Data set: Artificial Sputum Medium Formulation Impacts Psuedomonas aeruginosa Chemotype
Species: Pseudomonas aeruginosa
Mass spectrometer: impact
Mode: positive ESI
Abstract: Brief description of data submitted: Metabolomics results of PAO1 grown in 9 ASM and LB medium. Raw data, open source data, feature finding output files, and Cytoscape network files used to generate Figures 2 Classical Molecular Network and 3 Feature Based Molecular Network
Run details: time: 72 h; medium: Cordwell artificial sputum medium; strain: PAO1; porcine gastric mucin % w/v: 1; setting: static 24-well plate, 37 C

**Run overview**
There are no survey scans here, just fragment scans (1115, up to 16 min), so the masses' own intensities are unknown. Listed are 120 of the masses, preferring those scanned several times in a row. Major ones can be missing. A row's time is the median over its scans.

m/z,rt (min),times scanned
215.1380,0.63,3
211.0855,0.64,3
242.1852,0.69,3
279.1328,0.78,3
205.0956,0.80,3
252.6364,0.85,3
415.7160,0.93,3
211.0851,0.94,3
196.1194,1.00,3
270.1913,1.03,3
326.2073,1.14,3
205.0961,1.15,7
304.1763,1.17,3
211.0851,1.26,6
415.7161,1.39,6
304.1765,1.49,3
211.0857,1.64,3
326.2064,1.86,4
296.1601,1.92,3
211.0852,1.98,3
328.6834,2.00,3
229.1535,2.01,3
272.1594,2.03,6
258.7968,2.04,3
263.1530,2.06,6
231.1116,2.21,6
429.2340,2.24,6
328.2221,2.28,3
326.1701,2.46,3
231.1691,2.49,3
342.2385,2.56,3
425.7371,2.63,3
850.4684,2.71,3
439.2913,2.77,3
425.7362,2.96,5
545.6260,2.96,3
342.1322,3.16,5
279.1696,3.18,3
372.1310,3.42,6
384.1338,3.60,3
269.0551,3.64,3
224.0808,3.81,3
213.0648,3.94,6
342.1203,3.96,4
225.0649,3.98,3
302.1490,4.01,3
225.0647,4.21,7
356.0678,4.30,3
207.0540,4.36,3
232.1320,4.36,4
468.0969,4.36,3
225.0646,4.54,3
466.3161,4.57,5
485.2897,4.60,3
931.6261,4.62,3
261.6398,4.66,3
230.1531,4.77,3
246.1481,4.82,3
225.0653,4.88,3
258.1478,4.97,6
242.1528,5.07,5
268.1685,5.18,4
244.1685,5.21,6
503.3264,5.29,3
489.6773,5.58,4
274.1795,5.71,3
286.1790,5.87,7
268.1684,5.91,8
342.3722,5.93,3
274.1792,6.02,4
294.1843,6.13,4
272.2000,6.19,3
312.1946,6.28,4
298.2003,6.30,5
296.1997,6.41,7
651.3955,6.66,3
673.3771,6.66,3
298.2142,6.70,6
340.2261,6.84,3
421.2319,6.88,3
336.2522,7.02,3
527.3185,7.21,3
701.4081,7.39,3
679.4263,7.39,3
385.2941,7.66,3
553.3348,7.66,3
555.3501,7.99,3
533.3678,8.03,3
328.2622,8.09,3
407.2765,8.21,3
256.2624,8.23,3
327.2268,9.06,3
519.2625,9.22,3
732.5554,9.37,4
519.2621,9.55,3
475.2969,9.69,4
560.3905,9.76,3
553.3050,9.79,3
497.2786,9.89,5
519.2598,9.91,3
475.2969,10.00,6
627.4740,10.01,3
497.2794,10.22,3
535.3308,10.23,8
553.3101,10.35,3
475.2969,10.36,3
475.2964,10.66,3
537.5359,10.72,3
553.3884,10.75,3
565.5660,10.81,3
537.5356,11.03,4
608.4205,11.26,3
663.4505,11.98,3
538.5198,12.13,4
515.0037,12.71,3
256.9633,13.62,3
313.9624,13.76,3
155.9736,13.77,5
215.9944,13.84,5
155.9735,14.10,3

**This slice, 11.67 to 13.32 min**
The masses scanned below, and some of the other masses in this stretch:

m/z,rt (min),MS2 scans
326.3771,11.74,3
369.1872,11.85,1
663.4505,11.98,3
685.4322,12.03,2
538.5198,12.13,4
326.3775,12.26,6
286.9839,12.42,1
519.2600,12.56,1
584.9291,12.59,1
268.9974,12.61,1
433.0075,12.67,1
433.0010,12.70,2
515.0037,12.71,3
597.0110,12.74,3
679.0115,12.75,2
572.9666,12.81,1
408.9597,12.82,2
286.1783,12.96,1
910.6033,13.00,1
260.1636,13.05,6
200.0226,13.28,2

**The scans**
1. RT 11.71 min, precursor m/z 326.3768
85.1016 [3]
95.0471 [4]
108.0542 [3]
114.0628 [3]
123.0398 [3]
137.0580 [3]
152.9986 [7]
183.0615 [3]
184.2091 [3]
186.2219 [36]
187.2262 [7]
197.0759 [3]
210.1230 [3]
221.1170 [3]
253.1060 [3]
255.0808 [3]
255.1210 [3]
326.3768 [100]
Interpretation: Tentatively Didecyl-dimethylammonium, CCCCCCCCCC[N+](C)(C)CCCCCCCCCC or a related isomer (C22H48N, [M]+). Likely class: Organonitrogen compounds.
Peak assignments:
- 85.1016 C6H13+
- 186.2219 C12H28N+
- 326.3768 C22H48N+ precursor
Candidates for C22H48N [M]+, with the chance of each:
- Didecyl-dimethylammonium, CCCCCCCCCC[N+](C)(C)CCCCCCCCCC: 38%
- not listed: 62%

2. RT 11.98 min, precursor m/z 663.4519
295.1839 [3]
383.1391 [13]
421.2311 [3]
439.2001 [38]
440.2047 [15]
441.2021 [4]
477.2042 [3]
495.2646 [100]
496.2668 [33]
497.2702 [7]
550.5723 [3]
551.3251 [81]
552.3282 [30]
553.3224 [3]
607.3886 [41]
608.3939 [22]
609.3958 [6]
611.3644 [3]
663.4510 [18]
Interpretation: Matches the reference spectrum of Tris(2,4-di-tert-butylphenyl)phosphate. Formula C42H63O4P, ion [M+H]+, structure CC(C)(C)c1ccc(OP(=O)(Oc2ccc(C(C)(C)C)cc2C(C)(C)C)Oc2ccc(C(C)(C)C)cc2C(C)(C)C)c(C(C)(C)C)c1. Class: Organic acids and derivatives > Organic phosphoric acids and derivatives.
Peak assignments:
- 383.1391 C22H24O4P+
- 439.2001 C26H32O4P+
- 495.2646 C30H40O4P+
- 551.3251 C34H48O4P+
- 607.3886 C38H56O4P+ loss of C4H8
- 608.3939 C38H57O4P+•
- 663.4510 C42H64O4P+ precursor

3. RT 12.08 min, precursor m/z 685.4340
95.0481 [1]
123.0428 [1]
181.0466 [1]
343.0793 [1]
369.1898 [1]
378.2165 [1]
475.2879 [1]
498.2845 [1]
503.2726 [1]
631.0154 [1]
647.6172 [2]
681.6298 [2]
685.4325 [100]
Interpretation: Appears at about the same time as scan 2, and the two masses fit one molecule, C42H63O4P, as [M+H]+ there and [M+Na]+ here. So this ion is probably C42H63NaO4P+.

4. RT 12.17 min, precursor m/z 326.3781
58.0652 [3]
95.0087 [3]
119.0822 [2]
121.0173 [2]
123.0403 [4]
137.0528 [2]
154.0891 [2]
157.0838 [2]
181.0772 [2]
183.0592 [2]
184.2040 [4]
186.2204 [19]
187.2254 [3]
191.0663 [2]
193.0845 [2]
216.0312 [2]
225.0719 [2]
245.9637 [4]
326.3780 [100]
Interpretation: Tentatively Didecyl-dimethylammonium, CCCCCCCCCC[N+](C)(C)CCCCCCCCCC or a related isomer (C22H48N, [M]+).

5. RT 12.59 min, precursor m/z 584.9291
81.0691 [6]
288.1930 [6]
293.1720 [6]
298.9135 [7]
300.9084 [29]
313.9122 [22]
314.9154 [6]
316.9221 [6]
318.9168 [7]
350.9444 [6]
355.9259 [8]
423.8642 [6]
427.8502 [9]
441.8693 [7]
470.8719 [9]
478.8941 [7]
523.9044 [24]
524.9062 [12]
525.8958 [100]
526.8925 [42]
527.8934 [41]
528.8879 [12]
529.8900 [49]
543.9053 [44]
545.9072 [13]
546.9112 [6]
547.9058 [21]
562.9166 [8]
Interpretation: Reads as inorganic or metal-containing ion.

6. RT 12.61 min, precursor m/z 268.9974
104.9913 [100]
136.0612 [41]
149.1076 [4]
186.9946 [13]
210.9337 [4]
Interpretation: Reads as salt cluster ion (C6H9O6Na4+).

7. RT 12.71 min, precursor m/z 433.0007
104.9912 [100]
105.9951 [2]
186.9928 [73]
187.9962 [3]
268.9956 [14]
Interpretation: Reads as salt cluster ion (C10H15O10Na6+).

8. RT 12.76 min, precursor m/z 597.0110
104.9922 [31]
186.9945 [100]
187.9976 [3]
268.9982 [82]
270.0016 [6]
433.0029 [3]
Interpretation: Reads as salt cluster ion (C14H21O14Na8+).

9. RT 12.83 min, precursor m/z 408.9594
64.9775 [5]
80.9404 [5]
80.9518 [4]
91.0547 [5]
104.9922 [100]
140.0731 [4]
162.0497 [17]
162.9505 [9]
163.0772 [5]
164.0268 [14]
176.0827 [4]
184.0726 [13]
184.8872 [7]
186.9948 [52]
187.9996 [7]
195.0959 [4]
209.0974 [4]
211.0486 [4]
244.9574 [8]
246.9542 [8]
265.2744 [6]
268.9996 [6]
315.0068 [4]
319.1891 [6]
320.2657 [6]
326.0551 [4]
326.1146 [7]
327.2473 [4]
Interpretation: Reads as salt cluster ion (C8H12O8ClNa6+).

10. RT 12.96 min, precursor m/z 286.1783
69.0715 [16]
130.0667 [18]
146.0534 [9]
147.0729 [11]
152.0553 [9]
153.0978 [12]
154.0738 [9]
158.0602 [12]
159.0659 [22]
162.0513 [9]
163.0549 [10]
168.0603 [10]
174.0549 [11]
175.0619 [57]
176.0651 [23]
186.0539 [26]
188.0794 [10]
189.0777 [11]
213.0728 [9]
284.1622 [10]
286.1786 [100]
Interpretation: Ion formula probably C18H24NO2+.

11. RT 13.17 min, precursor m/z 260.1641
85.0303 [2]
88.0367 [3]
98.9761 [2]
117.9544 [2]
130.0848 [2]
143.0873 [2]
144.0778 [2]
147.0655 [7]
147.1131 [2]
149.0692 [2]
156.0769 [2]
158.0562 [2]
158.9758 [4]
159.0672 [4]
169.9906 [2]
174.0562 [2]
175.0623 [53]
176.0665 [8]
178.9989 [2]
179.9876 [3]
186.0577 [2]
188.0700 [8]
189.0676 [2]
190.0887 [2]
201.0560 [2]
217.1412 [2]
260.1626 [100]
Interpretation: Tentatively 2-heptyl-3-hydroxy-4(1H)-Quinolone, CCCCCCCc1nc2ccccc2c(O)c1O or a related isomer (C16H21NO2, [M+H]+).
Peak assignments:
- 175.0623 C10H9NO2+•
- 188.0700 C11H10NO2+ loss of C5H12
- 260.1626 C16H22NO2+ precursor
Candidates for C16H21NO2 [M+H]+, with the chance of each:
- 2-heptyl-3-hydroxy-4(1H)-Quinolone, CCCCCCCc1nc2ccccc2c(O)c1O: 33%
- not listed: 67%

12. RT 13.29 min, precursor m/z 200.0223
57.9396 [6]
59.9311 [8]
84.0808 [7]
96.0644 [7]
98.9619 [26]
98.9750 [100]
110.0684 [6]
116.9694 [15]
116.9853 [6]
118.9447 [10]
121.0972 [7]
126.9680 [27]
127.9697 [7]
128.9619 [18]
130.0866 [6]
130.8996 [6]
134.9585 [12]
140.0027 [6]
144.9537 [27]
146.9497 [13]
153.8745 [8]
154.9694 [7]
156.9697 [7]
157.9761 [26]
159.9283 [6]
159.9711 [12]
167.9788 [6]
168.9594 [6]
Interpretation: Reads as inorganic or metal-containing ion.

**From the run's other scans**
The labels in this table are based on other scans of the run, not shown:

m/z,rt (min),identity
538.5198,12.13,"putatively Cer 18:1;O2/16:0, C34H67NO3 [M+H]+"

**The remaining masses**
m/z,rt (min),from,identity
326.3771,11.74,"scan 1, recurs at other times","tentatively Didecyl-dimethylammonium or an isomer, C22H48N [M]+, usually a lab contaminant (perhaps background, or a peak's tail)"
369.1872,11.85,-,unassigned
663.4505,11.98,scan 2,"putatively Tris(2,4-di-tert-butylphenyl)phosphate, C42H63O4P [M+H]+, usually a lab contaminant"
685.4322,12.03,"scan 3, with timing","probably [M+Na]+ of the molecule that gives 663.4505 (putatively Tris(2,4-di-tert-butylphenyl)phosphate), usually a lab contaminant"
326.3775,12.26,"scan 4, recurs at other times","tentatively Didecyl-dimethylammonium or an isomer, C22H48N [M]+, usually a lab contaminant (perhaps background, or a peak's tail)"
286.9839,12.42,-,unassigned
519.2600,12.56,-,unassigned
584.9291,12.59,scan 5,probably an inorganic or metal-containing ion
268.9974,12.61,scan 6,probably a salt cluster ion
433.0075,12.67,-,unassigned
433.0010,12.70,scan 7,probably a salt cluster ion
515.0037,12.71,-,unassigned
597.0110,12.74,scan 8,probably a salt cluster ion
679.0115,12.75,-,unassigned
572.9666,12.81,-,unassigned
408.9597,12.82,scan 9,probably a salt cluster ion
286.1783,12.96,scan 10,tentatively C18H24NO2+
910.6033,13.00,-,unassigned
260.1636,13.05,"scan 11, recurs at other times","tentatively 2-heptyl-3-hydroxy-4(1H)-Quinolone or an isomer, C16H21NO2 [M+H]+ (perhaps background, or a peak's tail)"
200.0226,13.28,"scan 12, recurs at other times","probably an inorganic or metal-containing ion (perhaps background, or a peak's tail)"

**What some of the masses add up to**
- At 11.98 min, 2 masses probably come from one molecule, putatively Tris(2,4-di-tert-butylphenyl)phosphate (C42H63O4P), usually a lab contaminant: 663.4505 [M+H]+ and 685.4322 [M+Na]+.